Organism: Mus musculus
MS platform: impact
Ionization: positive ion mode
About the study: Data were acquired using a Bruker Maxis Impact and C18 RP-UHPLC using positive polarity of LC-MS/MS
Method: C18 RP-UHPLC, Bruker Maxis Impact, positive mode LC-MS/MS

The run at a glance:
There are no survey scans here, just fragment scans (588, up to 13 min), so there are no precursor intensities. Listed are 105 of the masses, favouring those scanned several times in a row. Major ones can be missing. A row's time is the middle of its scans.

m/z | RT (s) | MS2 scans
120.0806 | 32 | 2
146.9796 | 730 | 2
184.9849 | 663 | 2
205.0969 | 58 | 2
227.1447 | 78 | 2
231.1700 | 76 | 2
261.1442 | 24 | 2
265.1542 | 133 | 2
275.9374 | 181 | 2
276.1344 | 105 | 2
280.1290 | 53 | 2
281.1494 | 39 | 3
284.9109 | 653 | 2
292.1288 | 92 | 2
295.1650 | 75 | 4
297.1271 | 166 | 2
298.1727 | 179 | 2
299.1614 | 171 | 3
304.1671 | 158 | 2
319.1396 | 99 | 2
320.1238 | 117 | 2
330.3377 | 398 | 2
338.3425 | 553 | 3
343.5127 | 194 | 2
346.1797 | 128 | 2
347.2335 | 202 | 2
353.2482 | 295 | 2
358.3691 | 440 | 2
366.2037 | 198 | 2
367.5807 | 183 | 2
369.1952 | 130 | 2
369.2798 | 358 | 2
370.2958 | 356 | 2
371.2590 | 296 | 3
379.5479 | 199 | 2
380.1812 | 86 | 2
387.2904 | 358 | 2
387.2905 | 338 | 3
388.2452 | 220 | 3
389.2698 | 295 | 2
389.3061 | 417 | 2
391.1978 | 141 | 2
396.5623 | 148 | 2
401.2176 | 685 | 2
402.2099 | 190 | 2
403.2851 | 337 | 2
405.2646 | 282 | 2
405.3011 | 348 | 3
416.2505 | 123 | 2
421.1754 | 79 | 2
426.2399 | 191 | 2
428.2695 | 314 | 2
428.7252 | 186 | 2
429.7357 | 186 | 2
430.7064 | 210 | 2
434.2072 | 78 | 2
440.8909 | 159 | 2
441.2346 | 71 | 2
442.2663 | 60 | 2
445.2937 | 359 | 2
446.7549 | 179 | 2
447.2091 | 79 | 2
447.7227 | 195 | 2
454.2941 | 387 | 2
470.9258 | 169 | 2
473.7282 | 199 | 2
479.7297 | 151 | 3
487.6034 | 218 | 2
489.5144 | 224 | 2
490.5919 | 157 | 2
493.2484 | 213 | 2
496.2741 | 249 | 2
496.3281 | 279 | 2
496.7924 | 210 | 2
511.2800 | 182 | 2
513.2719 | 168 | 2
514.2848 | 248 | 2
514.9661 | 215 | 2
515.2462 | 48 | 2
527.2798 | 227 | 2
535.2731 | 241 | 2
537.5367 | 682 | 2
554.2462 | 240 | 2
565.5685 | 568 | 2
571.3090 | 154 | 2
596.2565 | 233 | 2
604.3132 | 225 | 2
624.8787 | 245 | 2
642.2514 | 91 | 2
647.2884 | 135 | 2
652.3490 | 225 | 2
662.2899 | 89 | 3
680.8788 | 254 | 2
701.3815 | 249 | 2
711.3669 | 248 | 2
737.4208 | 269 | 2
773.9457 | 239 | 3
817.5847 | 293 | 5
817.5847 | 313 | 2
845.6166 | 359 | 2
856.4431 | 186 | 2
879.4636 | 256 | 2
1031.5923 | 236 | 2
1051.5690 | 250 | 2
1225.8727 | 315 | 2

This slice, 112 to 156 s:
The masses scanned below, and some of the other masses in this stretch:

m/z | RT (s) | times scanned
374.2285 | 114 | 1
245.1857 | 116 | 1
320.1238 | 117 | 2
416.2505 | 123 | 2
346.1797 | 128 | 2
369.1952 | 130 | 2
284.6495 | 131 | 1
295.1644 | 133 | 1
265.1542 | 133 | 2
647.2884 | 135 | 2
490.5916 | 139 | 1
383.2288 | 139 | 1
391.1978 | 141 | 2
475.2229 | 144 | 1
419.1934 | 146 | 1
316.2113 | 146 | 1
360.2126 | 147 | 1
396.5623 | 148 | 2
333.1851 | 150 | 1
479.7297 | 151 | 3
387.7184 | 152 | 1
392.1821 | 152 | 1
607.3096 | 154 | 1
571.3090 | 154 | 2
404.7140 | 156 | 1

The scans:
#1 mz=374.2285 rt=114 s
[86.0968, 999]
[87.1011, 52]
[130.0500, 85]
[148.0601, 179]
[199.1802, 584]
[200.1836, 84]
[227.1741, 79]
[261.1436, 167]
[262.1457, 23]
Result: Likely formula C17H31N3O6 ([M+H]+, ion C17H32N3O6+). Confidence 0.99.
Peak assignments: m/z 86.0968 C5H12N+; m/z 130.0500 C5H8NO3+; m/z 148.0601 C5H10NO4+; m/z 199.1802 C11H23N2O+; m/z 261.1436 C11H21N2O5+
Chance of each structure for C17H31N3O6 [M+H]+: Ile-Ile-Glu, CCC(C)C(N)C(=O)NC(C(=O)NC(CCC(=O)O)C(=O)O)C(C)CC, p=6%; Leu-Leu-Glu, CC(C)CC(N)C(=O)NC(CC(C)C)C(=O)NC(CCC(=O)O)C(=O)O, p=6%; Ile-Leu-Glu, CCC(C)C(N)C(=O)NC(CC(C)C)C(=O)NC(CCC(=O)O)C(=O)O, p=5%; not listed, p=83%

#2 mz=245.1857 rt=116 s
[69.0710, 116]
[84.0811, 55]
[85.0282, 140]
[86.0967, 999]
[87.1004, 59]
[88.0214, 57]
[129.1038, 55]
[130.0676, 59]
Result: Tentatively Leucylleucine, CC(C)CC(N)C(=O)NC(CC(C)C)C(=O)O or a related isomer (C12H24N2O3, [M+H]+). Confidence 0.66. Class: Carboxylic acids and derivatives.
Peak assignments: m/z 84.0811 C5H10N+; m/z 85.0282 C4H5O2+; m/z 86.0967 C5H12N+
Chance of each structure for C12H24N2O3 [M+H]+: Leucylleucine, CC(C)CC(N)C(=O)NC(CC(C)C)C(=O)O, p=11%; Isoleucylisoleucine, CCC(C)C(N)C(=O)NC(C(=O)O)C(C)CC, p=6%; H-Leu-Ile-OH, CCC(C)C(NC(=O)C(N)CC(C)C)C(=O)O, p=6%; H-Ile-Leu-OH, CCC(C)C(N)C(=O)NC(CC(C)C)C(=O)O, p=3%; not listed, p=74%

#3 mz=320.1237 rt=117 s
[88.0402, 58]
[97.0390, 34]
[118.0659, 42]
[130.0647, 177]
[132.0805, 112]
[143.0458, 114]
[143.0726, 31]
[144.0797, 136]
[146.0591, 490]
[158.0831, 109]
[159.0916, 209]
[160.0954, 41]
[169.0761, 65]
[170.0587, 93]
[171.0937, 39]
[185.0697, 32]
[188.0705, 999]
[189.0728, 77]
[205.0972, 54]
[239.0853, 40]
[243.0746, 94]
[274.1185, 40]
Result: Tentatively aspartyltryptophan, NC(CC(=O)O)C(=O)NC(Cc1c[nH]c2ccccc12)C(=O)O or a related isomer (C15H17N3O5, [M+H]+). Confidence 0.62.
Peak assignments: m/z 88.0402 C3H6NO2+; m/z 118.0659 C8H8N+; m/z 130.0647 C9H8N+; m/z 132.0805 C9H10N+; m/z 143.0458 C5H7N2O3+; m/z 146.0591 C9H8NO+; m/z 158.0831 C10H10N2+•; m/z 159.0916 C10H11N2+; m/z 169.0761 C11H9N2+; m/z 188.0705 C11H10NO2+; m/z 205.0972 C11H13N2O2+; m/z 274.1185 C14H16N3O3+ (loss of CH2O2)

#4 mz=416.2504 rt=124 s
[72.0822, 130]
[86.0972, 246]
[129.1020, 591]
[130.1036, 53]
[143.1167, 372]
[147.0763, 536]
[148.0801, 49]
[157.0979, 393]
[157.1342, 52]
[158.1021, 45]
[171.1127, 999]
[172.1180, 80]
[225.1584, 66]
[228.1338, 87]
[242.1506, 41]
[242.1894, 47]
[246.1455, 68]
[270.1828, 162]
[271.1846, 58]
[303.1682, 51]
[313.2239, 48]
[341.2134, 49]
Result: Likely formula C18H33N5O6 ([M+H]+, ion C18H34N5O6+). Confidence 1.00. Class: Polypeptides.
Peak assignments: m/z 86.0972 C5H12N+; m/z 147.0763 C5H11N2O3+; m/z 157.0979 C7H13N2O2+; m/z 157.1342 C8H17N2O+; m/z 171.1127 C8H15N2O2+; m/z 228.1338 C10H18N3O3+; m/z 242.1506 C11H20N3O3+; m/z 246.1455 C10H20N3O4+; m/z 313.2239 C15H29N4O3+
Chance of each structure for C18H33N5O6 [M+H]+: CCC(C)C(N)C(=O)NCC(=O)NC(C(=O)NC(C)C(=O)NCC(=O)O)C(C)C, p=19%; CC(C)CC(N)C(=O)NCC(=O)NC(C(=O)NC(C)C(=O)NCC(=O)O)C(C)C (in silico), p=16%; not listed, p=65%

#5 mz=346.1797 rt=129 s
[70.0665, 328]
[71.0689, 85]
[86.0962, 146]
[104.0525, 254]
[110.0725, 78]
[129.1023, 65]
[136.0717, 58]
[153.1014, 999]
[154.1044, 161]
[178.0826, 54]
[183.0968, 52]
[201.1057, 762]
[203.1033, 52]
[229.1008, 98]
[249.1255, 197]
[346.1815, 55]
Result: Tentatively Pro-Met-Val, CSCCC(NC(=O)C1CCCN1)C(=O)NC(C(=O)O)C(C)C or a related isomer (C15H27N3O4S, [M+H]+). Confidence 0.63.
Peak assignments: m/z 86.0962 C5H12N+; m/z 104.0525 C4H10NS+; m/z 136.0717 C3H10N3O3+; m/z 153.1014 C8H13N2O+; m/z 178.0826 C5H12N3O4+; m/z 201.1057 C9H17N2OS+; m/z 203.1033 C8H15N2O4+; m/z 229.1008 C10H17N2O2S+; m/z 249.1255 C10H21N2O3S+ (loss of C5H7NO); m/z 346.1815 C15H28N3O4S+ precursor

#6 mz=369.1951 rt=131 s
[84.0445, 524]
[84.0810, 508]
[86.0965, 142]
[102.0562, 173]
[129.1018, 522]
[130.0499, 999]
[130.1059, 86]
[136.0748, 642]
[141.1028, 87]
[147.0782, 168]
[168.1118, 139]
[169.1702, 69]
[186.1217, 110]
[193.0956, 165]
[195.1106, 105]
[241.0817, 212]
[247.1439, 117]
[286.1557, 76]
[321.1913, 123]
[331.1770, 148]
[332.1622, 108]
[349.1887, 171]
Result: Neutral losses: HF to 349.1887, CH4S to 321.1913. Fragments with one fitting formula: 169.1702 C10H21N2+, 141.1028 C7H13N2O+, 130.0499 C5H8NO3+, 86.0965 C5H12N+, 84.0810 C5H10N+, 84.0445 C4H6NO+. Often a marker: 84.0810 (lysine or pipecolate immonium), 84.0445 (glutamate or glutamine fragment); isomers are possible.

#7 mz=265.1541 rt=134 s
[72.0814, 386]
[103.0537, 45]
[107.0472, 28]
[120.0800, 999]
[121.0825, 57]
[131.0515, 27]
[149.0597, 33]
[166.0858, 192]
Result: Likely formula C14H20N2O3 ([M+H]+, ion C14H21N2O3+). Confidence 1.00. Class: Carboxylic acids and derivatives.
Peak assignments: m/z 72.0814 C4H10N+; m/z 103.0537 C8H7+; m/z 166.0858 C9H12NO2+ (loss of C5H9NO)
Chance of each structure for C14H20N2O3 [M+H]+: Valylphenylalanine, CC(C)C(N)C(=O)NC(Cc1ccccc1)C(=O)O, p=10%; not listed, p=90%

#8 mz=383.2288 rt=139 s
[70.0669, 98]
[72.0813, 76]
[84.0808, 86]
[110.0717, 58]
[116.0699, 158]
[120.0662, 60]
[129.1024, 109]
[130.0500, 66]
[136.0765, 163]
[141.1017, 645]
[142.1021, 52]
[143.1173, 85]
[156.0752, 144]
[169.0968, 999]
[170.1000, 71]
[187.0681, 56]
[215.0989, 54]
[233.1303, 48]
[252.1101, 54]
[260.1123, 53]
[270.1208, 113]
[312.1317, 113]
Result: Likely formula C18H30N4O5 ([M+H]+, ion C18H31N4O5+). Confidence 0.97. Class: Polypeptides.
Peak assignments: m/z 72.0813 C4H10N+; m/z 84.0808 C5H10N+; m/z 110.0717 C5H8N3+; m/z 116.0699 C5H10NO2+; m/z 130.0500 C5H8NO3+; m/z 136.0765 C8H10NO+; m/z 141.1017 C7H13N2O+; m/z 143.1173 C7H15N2O+; m/z 169.0968 C8H13N2O2+; m/z 270.1208 C12H18N2O5+•
Chance of each structure for C18H30N4O5 [M+H]+: CC(N)C(=O)N1CCCC1C(=O)NC(C(=O)N1CCCC1C(=O)O)C(C)C (in silico), p=8%; CC(NC(=O)C1CCCN1)C(=O)NC(C(=O)N1CCCC1C(=O)O)C(C)C (in silico), p=6%; not listed, p=86%

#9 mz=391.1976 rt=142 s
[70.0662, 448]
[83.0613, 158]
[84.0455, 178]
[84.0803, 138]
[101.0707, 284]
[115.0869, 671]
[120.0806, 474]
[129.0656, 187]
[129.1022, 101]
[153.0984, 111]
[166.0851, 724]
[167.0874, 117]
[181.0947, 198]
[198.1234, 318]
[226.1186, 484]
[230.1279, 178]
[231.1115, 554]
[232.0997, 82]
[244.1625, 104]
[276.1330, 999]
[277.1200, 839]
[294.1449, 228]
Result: Tentatively Pro-Gln-Phe, NC(=O)CCC(NC(=O)C1CCCN1)C(=O)NC(Cc1ccccc1)C(=O)O or a related isomer (C19H26N4O5, [M+H]+). Confidence 0.65.
Peak assignments: m/z 83.0613 C4H7N2+; m/z 84.0803 C5H10N+; m/z 101.0707 C4H9N2O+; m/z 115.0869 C5H11N2O+; m/z 129.0656 C5H9N2O2+; m/z 166.0851 C7H10N4O+•; m/z 198.1234 C9H16N3O2+; m/z 226.1186 C10H16N3O3+; m/z 230.1279 C13H16N3O+; m/z 276.1330 C14H18N3O3+; m/z 277.1200 C17H15N3O+•; m/z 294.1449 C14H20N3O4+ (loss of C5H7NO)

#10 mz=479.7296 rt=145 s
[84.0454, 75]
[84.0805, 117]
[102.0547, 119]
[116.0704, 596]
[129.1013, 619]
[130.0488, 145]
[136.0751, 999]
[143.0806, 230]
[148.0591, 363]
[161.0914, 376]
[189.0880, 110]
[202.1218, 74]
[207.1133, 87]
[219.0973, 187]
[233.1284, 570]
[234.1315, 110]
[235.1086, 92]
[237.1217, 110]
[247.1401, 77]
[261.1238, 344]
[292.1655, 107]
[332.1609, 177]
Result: Fragments with one fitting formula: 161.0914 C6H13N2O3+, 116.0704 C5H10NO2+, 102.0547 C4H8NO2+, 84.0805 C5H10N+.

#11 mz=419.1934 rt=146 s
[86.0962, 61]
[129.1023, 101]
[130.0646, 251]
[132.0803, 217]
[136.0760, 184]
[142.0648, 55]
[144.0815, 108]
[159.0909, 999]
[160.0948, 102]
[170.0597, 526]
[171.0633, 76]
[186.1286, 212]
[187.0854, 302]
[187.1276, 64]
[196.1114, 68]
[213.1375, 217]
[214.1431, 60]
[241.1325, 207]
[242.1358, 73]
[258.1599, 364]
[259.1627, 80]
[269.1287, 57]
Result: Tentatively CC(C)C(NC(=O)C(N)Cc1c[nH]c2ccccc12)C(=O)NC(CC(=O)O)C(=O)O or a related isomer (C20H26N4O6, [M+H]+). Confidence 0.65. Class: Polypeptides.
Peak assignments: m/z 86.0962 C5H12N+; m/z 130.0646 C9H8N+; m/z 132.0803 C9H10N+; m/z 136.0760 C8H10NO+; m/z 142.0648 C10H8N+; m/z 144.0815 C10H10N+; m/z 159.0909 C10H11N2+; m/z 170.0597 C11H8NO+; m/z 186.1286 C13H16N+; m/z 196.1114 C14H14N+; m/z 241.1325 C15H17N2O+; m/z 258.1599 C15H20N3O+; m/z 269.1287 C16H17N2O2+

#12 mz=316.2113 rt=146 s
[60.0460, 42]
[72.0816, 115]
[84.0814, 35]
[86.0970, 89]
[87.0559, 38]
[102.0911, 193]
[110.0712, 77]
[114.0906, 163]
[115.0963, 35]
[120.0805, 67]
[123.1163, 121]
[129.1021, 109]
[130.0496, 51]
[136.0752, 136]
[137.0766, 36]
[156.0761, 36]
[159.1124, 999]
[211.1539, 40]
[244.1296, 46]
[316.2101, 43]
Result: The ion is C16H30NO5+. A better scan would help confirm this. Some main peaks are unassigned, so the spectrum may be mixed.

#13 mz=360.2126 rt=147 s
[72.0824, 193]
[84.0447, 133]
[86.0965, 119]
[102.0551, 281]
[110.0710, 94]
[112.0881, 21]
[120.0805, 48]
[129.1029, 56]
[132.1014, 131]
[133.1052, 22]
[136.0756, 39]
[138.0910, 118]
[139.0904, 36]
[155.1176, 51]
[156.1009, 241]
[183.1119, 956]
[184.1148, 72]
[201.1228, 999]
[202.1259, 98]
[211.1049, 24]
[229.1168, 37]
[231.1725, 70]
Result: Tentatively Glu-Val-Leu, CC(C)CC(NC(=O)C(NC(=O)C(N)CCC(=O)O)C(C)C)C(=O)O or a related isomer (C16H29N3O6, [M+H]+). Confidence 0.52.
Peak assignments: m/z 84.0447 C4H6NO+; m/z 86.0965 C5H12N+; m/z 102.0551 C4H8NO2+; m/z 110.0710 C5H8N3+; m/z 132.1014 C6H14NO2+; m/z 138.0910 C8H12NO+; m/z 155.1176 C8H15N2O+; m/z 183.1119 C9H15N2O2+; m/z 201.1228 C9H17N2O3+
Chance of each structure for C16H29N3O6 [M+H]+: Glu-Val-Leu, CC(C)CC(NC(=O)C(NC(=O)C(N)CCC(=O)O)C(C)C)C(=O)O, p=32%; Glu-Val-Ile, CCC(C)C(NC(=O)C(NC(=O)C(N)CCC(=O)O)C(C)C)C(=O)O, p=11%; not listed, p=57%

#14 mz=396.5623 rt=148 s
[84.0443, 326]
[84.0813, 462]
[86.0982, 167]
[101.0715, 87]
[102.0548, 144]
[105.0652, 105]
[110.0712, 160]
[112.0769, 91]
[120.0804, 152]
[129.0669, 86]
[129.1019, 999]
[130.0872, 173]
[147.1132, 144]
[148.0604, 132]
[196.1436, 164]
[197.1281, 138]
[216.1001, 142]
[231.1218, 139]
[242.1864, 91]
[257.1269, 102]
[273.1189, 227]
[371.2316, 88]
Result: Fragments with one fitting formula: 110.0712 C5H8N3+, 105.0652 C3H9N2O2+, 102.0548 C4H8NO2+, 101.0715 C4H9N2O+, 84.0813 C5H10N+, 84.0443 C4H6NO+. Often a marker: 110.0712 (histidine immonium), 84.0813 (lysine or pipecolate immonium), 84.0443 (glutamate or glutamine fragment); isomers are possible.

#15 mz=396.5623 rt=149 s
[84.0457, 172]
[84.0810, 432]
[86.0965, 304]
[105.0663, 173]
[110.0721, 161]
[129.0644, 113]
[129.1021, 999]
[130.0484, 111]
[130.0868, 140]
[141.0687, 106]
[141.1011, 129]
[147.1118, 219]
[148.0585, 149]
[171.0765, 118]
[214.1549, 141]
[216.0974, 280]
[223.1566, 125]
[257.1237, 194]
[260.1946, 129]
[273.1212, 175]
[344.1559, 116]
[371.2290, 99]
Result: Fragments with one fitting formula: 171.0765 C7H11N2O3+, 130.0868 C6H12NO2+, 86.0965 C5H12N+, 84.0810 C5H10N+. Often a marker: 86.0965 (leucine or isoleucine immonium), 84.0810 (lysine or pipecolate immonium); isomers are possible.

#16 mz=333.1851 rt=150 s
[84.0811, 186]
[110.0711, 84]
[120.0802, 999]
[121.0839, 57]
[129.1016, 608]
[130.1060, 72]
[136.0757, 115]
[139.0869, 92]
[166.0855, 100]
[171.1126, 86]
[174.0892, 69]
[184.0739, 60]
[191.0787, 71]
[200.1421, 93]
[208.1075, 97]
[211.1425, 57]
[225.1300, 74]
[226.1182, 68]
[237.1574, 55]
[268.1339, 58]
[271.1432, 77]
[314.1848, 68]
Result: Fragments with one fitting formula: 139.0869 C7H11N2O+, 110.0711 C5H8N3+, 84.0811 C5H10N+. Often a marker: 84.0811 (lysine or pipecolate immonium); isomers are possible.

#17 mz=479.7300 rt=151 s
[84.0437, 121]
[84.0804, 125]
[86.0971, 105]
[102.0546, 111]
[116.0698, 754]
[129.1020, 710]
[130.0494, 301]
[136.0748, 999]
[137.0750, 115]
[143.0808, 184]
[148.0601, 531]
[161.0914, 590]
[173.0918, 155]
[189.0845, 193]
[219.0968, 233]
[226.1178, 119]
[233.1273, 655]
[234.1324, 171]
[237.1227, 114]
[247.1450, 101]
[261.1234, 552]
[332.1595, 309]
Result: Fragments with one fitting formula: 173.0918 C7H13N2O3+, 161.0914 C6H13N2O3+, 143.0808 C6H11N2O2+, 130.0494 C5H8NO3+, 116.0698 C5H10NO2+, 102.0546 C4H8NO2+, 86.0971 C5H12N+, 84.0804 C5H10N+, 84.0437 C4H6NO+.

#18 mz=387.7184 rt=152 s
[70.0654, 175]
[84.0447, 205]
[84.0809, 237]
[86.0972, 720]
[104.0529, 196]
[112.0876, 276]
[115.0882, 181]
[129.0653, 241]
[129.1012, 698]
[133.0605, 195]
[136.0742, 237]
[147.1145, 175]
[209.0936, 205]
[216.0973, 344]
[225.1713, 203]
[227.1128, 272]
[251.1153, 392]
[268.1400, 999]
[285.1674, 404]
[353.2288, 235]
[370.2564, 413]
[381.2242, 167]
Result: Fragments with one fitting formula: 129.0653 C5H9N2O2+, 86.0972 C5H12N+, 84.0809 C5H10N+, 84.0447 C4H6NO+, 70.0654 C4H8N+. Often a marker: 86.0972 (leucine or isoleucine immonium), 84.0809 (lysine or pipecolate immonium), 84.0447 (glutamate or glutamine fragment); isomers are possible.

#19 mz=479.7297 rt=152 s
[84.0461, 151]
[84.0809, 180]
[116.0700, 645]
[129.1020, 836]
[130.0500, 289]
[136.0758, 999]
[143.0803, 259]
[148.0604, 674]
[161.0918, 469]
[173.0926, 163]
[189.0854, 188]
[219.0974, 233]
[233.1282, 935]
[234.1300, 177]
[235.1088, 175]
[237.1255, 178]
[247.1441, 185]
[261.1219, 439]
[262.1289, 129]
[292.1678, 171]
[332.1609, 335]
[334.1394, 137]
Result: Fragments with one fitting formula: 161.0918 C6H13N2O3+, 136.0758 C8H10NO+, 130.0500 C5H8NO3+, 116.0700 C5H10NO2+, 84.0809 C5H10N+. Often a marker: 136.0758 (tyrosine immonium), 84.0809 (lysine or pipecolate immonium); isomers are possible.

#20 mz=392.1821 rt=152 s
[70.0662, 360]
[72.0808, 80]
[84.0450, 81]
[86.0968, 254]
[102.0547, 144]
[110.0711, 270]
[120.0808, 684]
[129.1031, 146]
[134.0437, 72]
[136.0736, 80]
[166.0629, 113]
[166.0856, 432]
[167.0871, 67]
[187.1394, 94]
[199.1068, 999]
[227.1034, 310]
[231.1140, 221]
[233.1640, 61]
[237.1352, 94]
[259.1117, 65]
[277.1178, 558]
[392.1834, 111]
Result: Likely formula C19H25N3O6 ([M+H]+, ion C19H26N3O6+). Confidence 0.96. Class: Carboxylic acids and derivatives.
Peak assignments: m/z 72.0808 C4H10N+; m/z 84.0450 C4H6NO+; m/z 86.0968 C5H12N+; m/z 102.0547 C4H8NO2+; m/z 110.0711 C5H8N3+; m/z 166.0629 C9H10O3+•; m/z 166.0856 C9H12NO2+; m/z 199.1068 C9H15N2O3+; m/z 227.1034 C10H15N2O4+; m/z 233.1640 C14H21N2O+; m/z 277.1178 C14H17N2O4+; m/z 392.1834 C19H26N3O6+ precursor

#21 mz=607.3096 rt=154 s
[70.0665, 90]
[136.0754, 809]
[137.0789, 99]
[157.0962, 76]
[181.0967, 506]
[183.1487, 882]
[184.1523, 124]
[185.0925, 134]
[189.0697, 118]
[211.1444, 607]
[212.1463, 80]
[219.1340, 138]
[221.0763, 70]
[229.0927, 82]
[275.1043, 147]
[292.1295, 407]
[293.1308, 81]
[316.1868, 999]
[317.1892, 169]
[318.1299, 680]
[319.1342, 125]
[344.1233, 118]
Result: Likely formula C28H42N6O9 ([M+H]+, ion C28H43N6O9+). Confidence 0.99. Class: Polypeptides.
Peak assignments: m/z 136.0754 C8H10NO+; m/z 181.0967 C9H13N2O2+; m/z 183.1487 C10H19N2O+; m/z 185.0925 C8H13N2O3+; m/z 189.0697 C15H9+; m/z 211.1444 C11H19N2O2+; m/z 219.1340 C9H19N2O4+; m/z 221.0763 C7H13N2O6+; m/z 275.1043 C15H11N6+; m/z 292.1295 C14H18N3O4+; m/z 316.1868 C14H26N3O5+; m/z 318.1299 C12H20N3O7+; m/z 344.1233 C17H18N3O5+
Chance of each structure for C28H42N6O9 [M+H]+: CC(C)CC(NC(=O)C1CCCN1C(=O)C(CCC(N)=O)NC(=O)C(N)Cc1ccc(O)cc1)C(=O)NC(CO)C(=O)O (in silico), p=8%; CCC(C)C(NC(=O)C1CCCN1C(=O)C(CCC(N)=O)NC(=O)C(N)Cc1ccc(O)cc1)C(=O)NC(CO)C(=O)O (in silico), p=5%; not listed, p=87%

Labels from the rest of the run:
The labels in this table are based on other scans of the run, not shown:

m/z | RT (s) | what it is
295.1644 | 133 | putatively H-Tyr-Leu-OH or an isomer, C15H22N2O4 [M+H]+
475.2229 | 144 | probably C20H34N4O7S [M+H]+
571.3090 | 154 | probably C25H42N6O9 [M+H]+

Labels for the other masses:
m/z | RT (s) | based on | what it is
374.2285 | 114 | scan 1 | probably C17H31N3O6 [M+H]+
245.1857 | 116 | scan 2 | tentatively Leucylleucine or an isomer, C12H24N2O3 [M+H]+
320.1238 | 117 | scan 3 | tentatively aspartyltryptophan or an isomer, C15H17N3O5 [M+H]+
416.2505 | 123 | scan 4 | probably C18H33N5O6 [M+H]+
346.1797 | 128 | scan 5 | tentatively Pro-Met-Val or an isomer, C15H27N3O4S [M+H]+
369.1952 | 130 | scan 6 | no label
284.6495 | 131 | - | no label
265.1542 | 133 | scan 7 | probably C14H20N2O3 [M+H]+
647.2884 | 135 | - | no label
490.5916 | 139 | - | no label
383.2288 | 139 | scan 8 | probably C18H30N4O5 [M+H]+
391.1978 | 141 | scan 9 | tentatively Pro-Gln-Phe or an isomer, C19H26N4O5 [M+H]+
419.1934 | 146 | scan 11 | tentatively CC(C)C(NC(=O)C(N)Cc1c[nH]c2ccccc12)C(=O)NC(CC(=O)O)C(=O)O or an isomer, C20H26N4O6 [M+H]+
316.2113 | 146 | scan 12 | probably C16H30NO5+ (the spectrum may be mixed)
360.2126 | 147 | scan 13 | tentatively Glu-Val-Leu or an isomer, C16H29N3O6 [M+H]+
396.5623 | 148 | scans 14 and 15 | no label
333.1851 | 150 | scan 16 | no label
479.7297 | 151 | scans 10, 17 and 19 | no label
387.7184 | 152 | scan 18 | no label
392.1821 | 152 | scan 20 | probably C19H25N3O6 [M+H]+
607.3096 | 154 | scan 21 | probably C28H42N6O9 [M+H]+
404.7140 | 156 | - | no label